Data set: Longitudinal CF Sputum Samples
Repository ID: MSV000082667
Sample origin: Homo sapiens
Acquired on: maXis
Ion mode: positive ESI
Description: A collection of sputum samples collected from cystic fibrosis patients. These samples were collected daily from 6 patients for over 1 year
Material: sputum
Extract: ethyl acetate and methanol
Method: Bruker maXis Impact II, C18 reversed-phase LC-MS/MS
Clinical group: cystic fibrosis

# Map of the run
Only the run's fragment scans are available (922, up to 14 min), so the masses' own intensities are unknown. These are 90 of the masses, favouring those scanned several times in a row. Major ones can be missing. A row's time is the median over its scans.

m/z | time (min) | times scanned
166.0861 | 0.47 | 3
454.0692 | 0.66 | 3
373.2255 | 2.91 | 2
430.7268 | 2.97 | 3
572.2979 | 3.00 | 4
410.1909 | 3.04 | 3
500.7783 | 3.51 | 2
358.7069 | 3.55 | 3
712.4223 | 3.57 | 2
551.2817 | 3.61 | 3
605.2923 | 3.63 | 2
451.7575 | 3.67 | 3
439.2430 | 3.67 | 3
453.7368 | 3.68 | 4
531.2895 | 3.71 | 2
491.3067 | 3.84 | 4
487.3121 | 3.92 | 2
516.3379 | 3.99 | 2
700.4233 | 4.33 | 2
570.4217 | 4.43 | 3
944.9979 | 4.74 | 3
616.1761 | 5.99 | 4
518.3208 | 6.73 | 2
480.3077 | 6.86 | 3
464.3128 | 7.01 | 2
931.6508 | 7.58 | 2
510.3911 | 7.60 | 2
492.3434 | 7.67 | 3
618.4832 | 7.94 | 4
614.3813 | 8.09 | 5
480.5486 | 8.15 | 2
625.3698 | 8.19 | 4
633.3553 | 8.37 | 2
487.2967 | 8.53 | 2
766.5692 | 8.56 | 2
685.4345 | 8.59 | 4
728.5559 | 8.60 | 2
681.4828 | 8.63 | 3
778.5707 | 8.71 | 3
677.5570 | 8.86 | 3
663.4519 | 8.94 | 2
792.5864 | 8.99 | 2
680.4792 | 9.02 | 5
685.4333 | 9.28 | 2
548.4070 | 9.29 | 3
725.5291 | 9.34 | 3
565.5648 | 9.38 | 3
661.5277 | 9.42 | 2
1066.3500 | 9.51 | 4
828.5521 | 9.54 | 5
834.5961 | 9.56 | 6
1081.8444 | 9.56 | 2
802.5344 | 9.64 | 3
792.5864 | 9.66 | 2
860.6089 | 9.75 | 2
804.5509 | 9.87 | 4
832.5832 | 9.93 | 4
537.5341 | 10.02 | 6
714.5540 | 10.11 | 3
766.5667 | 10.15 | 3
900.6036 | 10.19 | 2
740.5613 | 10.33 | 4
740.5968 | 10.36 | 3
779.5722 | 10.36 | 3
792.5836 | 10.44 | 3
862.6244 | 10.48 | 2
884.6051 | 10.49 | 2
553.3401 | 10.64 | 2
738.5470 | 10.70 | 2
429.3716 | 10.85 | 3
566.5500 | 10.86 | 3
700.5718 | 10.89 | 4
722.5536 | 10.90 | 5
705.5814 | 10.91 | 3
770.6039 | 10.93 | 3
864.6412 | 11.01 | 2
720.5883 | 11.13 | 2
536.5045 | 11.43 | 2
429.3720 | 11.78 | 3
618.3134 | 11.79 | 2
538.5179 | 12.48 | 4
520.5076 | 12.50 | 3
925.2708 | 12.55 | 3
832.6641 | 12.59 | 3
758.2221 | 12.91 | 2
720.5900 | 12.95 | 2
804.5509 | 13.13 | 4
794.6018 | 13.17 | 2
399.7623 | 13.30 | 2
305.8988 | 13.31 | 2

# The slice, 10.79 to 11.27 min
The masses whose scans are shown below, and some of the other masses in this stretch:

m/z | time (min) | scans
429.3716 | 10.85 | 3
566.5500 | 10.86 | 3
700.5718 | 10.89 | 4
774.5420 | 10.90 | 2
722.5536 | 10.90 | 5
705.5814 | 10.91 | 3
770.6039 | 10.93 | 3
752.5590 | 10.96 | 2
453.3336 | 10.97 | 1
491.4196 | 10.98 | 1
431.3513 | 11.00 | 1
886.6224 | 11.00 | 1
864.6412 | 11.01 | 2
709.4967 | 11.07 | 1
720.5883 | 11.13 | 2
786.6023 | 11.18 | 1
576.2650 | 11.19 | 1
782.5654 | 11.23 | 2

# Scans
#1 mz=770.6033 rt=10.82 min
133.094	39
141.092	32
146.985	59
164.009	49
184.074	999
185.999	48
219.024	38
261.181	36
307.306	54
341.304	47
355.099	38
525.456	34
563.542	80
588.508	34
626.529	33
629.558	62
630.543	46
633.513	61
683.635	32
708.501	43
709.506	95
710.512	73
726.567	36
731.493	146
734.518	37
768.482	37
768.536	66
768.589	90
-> Tentative composition C44H85NO7P+. Confidence 0.75. Class: Glycerophospholipids.
Peak formulas, by exact mass:
- 146.985 C4H4O4P+
- 164.009 C4H7NO4P+
- 341.304 C21H41O3+
- 563.542 C37H71O3+
- 629.558 C38H78O4P+
- 630.543 C40H72NO4+

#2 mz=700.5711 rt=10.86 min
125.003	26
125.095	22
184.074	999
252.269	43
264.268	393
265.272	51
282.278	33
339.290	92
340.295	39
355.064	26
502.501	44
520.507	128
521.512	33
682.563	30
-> Fragments are those of a hexosylceramide. Mass fits HexCer 18:1;O2/16:0, C40H77NO8, as [M+H]+. Double-bond positions are not determined.
Peak formulas, by exact mass:
- 252.269 C17H34N+
- 264.268 C18H34N+
- 339.290 C21H39O3+
- 502.501 C34H64NO+
- 520.507 C34H66NO2+

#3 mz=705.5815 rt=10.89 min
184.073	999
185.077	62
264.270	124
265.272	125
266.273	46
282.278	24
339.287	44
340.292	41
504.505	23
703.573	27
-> [M+H]+ of SM 34:0;O2, C39H81N2O6P. Confidence 0.96.
Peak formulas, by exact mass:
- 264.270 C18H34N+
- 339.287 C21H39O3+

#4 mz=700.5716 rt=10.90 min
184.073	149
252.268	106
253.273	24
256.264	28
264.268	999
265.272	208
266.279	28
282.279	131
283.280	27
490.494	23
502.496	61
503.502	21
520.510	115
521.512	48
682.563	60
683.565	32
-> hexosylceramide; HexCer 18:1;O2/16:0; C40H77NO8; [M+H]+.
Peak formulas, by exact mass:
- 252.268 C17H34N+
- 264.268 C18H34N+
- 282.279 C18H36NO+
- 502.496 C34H64NO+
- 520.510 C34H66NO2+
- 682.563 C40H76NO7+ (loss of H2O)

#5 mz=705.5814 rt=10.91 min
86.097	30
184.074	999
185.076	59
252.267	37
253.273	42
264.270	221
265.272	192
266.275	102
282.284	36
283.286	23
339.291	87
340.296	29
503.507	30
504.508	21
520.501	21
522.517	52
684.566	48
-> [M+H]+ of SM 34:0;O2, C39H81N2O6P. Confidence 0.94.
Peak formulas, by exact mass:
- 264.270 C18H34N+

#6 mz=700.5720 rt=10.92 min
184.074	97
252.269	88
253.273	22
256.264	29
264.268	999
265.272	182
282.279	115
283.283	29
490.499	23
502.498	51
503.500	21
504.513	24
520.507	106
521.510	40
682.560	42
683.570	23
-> The fragments point to hexosylceramide: HexCer 18:1;O2/16:0, C40H77NO8, [M+H]+.
Peak formulas, by exact mass:
- 252.269 C17H34N+
- 264.268 C18H34N+
- 282.279 C18H36NO+
- 502.498 C34H64NO+
- 520.507 C34H66NO2+
- 682.560 C40H76NO7+ (loss of H2O)

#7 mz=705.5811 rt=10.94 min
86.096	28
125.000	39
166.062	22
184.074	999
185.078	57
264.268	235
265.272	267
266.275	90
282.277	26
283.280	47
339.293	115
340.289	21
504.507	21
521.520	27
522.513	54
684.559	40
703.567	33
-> [M+H]+ of SM 34:0;O2, C39H81N2O6P. Confidence 0.94.
Peak formulas, by exact mass:
- 264.268 C18H34N+

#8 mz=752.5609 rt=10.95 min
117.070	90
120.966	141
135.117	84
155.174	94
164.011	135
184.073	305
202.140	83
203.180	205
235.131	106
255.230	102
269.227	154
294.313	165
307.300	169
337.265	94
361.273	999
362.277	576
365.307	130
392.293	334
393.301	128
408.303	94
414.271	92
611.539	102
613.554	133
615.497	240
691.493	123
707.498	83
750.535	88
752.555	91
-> Tentative composition C43H79NO7P+. Confidence 0.83.
Peak formulas, by exact mass:
- 117.070 C9H9+
- 135.117 C10H15+
- 164.011 C4H7NO4P+
- 203.180 C15H23+
- 235.131 C14H19O3+
- 255.230 C16H31O2+
- 269.227 C20H29+
- 294.313 C20H40N+
- 307.300 C21H39O+
- 361.273 C23H37O3+
- 393.301 C24H41O4+
- 611.539 C41H71O3+
- 613.554 C41H73O3+
- 707.498 C41H72O7P+ (loss of C2H7N)
- 752.555 C43H79NO7P+ (precursor)

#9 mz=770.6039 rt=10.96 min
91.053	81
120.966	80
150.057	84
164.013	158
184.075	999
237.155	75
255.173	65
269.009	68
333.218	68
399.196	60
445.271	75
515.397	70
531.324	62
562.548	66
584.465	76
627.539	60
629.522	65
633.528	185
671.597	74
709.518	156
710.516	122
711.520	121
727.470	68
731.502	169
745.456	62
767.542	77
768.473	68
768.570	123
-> ether phosphatidylcholine; PC O-36:3; C44H84NO7P; [M+H]+.
Peak formulas, by exact mass:
- 91.053 C7H7+
- 445.271 C23H42O6P+
- 584.465 C30H67NO7P+
- 629.522 C37H74O5P+
- 633.528 C43H69O3+
- 671.597 C44H79O4+

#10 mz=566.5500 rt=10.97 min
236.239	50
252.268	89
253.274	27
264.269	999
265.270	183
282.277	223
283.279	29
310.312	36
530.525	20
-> The fragments point to ceramide: Cer 18:1;O2/18:0, C36H71NO3, [M+H]+. Double-bond positions are not determined.
Peak formulas, by exact mass:
- 252.268 C17H34N+
- 264.269 C18H34N+
- 282.277 C18H36NO+

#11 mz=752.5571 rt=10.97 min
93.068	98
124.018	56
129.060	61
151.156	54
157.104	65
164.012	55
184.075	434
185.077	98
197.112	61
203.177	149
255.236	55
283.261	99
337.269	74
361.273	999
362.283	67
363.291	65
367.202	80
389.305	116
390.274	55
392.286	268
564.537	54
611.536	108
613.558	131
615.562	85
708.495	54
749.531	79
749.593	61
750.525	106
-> The ion is C43H79NO7P+. Confidence 0.94.
Peak formulas, by exact mass:
- 203.177 C15H23+
- 283.261 C18H35O2+
- 361.273 C23H37O3+
- 389.305 C25H41O3+
- 390.274 C20H41NO4P+
- 564.537 C36H70NO3+
- 611.536 C41H71O3+
- 613.558 C41H73O3+
- 708.495 C40H71NO7P+ (loss of C3H8)

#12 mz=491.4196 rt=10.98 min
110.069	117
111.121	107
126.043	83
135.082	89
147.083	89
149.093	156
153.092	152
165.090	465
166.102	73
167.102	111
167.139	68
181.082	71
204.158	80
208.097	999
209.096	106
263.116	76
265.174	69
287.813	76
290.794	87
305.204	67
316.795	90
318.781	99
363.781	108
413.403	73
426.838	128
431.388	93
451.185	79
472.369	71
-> The ion is C30H55N2O3+. Confidence 0.96.
Peak formulas, by exact mass:
- 149.093 C5H13N2O3+
- 165.090 C10H13O2+
- 204.158 C10H22NO3+
- 208.097 C11H14NO3+
- 209.096 C15H13O+
- 431.388 C29H51O2+ (loss of CH4N2O)

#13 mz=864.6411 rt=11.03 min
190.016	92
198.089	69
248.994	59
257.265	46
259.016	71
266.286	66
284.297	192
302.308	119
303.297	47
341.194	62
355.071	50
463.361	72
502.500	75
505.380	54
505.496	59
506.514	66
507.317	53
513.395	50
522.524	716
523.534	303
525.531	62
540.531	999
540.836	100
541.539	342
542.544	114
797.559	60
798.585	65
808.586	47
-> Ion C46H90NO13+, likely [M+H]+ of C46H89NO13; structure open. Confidence 0.94.
Peak formulas, by exact mass:
- 266.286 C18H36N+
- 341.194 C18H29O6+
- 463.361 C25H51O7+
- 502.500 C34H64NO+
- 505.496 C34H65O2+
- 507.317 C25H47O10+
- 522.524 C34H68NO2+
- 540.531 C34H70NO3+

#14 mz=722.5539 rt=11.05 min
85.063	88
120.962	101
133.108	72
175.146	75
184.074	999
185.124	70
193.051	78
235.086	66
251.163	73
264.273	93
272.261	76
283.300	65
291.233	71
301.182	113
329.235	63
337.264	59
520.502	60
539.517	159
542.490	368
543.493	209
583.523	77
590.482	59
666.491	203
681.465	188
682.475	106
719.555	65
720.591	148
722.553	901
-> Comes out with scan 2, and together they fit one molecule, C40H77NO8, as [M+H]+ there and [M+Na]+ here. Going by this scan only: Precursor loses C4H8 to 666.491, C6H12O6 to 542.490.

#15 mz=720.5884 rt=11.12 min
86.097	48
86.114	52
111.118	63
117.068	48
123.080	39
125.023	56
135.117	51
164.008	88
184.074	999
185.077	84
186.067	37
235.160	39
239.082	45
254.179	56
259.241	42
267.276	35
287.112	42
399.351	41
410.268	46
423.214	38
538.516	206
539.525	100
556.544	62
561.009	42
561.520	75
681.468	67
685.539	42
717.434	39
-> Lipid: PC O-32:0 (C40H82NO7P, [M+H]+). Sum composition; the individual chains are not resolved.
Peak formulas, by exact mass:
- 86.097 C5H12N+
- 125.023 C6H5O3+
- 135.117 C10H15+
- 239.082 C12H16O3P+
- 259.241 C19H31+
- 410.268 C19H41NO6P+
- 538.516 C34H68NO3+
- 556.544 C38H70NO+

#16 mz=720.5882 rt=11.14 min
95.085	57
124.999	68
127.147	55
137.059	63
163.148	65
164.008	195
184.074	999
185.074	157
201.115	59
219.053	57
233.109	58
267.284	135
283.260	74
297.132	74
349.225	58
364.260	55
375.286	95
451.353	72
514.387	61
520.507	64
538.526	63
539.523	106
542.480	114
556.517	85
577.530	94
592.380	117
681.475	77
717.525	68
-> Level 3: PC O-32:0 | C40H82NO7P | [M+H]+.
Peak formulas, by exact mass:
- 95.085 C7H11+
- 124.999 C2H6O4P+
- 127.147 C9H19+
- 137.059 C8H9O2+
- 163.148 C12H19+
- 283.260 C18H35O2+
- 375.286 C24H39O3+
- 451.353 C24H52O5P+
- 514.387 C25H57NO7P+
- 520.507 C34H66NO2+
- 577.530 C34H74O4P+

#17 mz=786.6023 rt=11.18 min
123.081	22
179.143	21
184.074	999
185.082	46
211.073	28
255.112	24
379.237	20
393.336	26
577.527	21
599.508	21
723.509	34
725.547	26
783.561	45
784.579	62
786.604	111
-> Lipid: PC 36:2 (C44H84NO8P, [M+H]+).
Peak formulas, by exact mass:
- 185.082 C9H13O4+
- 786.604 C44H85NO8P+ (precursor)

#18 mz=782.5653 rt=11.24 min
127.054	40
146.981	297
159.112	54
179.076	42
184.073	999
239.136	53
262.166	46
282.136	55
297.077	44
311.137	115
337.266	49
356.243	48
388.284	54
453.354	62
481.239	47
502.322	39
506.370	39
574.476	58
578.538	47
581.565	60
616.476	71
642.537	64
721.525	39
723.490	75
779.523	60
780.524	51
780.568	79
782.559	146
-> Probably PC 36:4, C44H80NO8P, as [M+H]+. Confidence 0.81.
Peak formulas, by exact mass:
- 127.054 C10H7+
- 262.166 C12H24NO5+
- 297.077 C17H13O5+
- 311.137 C16H24O4P+
- 356.243 C19H34NO5+
- 388.284 C24H38NO3+
- 453.354 C27H49O5+
- 581.565 C41H73O+
- 723.490 C41H72O8P+ (loss of C3H9N)
- 782.559 C44H81NO8P+ (precursor)

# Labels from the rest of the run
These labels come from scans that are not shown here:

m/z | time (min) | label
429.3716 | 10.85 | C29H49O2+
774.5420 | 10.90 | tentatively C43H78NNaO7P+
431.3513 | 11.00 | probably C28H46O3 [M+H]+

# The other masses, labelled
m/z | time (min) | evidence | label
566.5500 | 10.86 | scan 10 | Cer 18:1;O2/18:0, C36H71NO3 [M+H]+
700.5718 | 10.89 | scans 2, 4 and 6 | HexCer 18:1;O2/16:0, C40H77NO8 [M+H]+
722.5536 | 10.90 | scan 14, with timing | probably [M+Na]+ of the molecule that gives 700.5718 (HexCer 18:1;O2/16:0)
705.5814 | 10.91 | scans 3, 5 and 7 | SM 34:0;O2, C39H81N2O6P [M+H]+
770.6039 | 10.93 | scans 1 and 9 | PC O-36:3, C44H84NO7P [M+H]+
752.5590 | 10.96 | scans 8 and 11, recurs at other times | tentatively C43H79NO7P+ (perhaps background, or a peak's tail)
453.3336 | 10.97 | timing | probably [M+Na]+ of the molecule that gives 431.3513 (C28H46O3)
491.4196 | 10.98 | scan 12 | C30H55N2O3+
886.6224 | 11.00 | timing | probably [M+Na]+ of the molecule that gives 864.6412 (C46H89NO13)
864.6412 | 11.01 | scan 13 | probably C46H89NO13 [M+H]+
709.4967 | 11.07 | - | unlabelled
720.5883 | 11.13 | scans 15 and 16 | PC O-32:0, C40H82NO7P [M+H]+
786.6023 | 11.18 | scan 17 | PC 36:2, C44H84NO8P [M+H]+
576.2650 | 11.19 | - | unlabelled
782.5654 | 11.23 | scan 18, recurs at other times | likely PC 36:4, C44H80NO8P [M+H]+ (perhaps background, or a peak's tail)

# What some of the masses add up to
- At 10.89 min, 2 masses probably come from one molecule, HexCer 18:1;O2/16:0 (C40H77NO8): 700.5718 [M+H]+ and 722.5536 [M+Na]+.
- At 11.00 min, 2 masses probably come from one molecule, C28H46O3: 431.3513 [M+H]+ and 453.3336 [M+Na]+.
- At 11.01 min, 2 masses probably come from one molecule, C46H89NO13: 864.6412 [M+H]+ and 886.6224 [M+Na]+.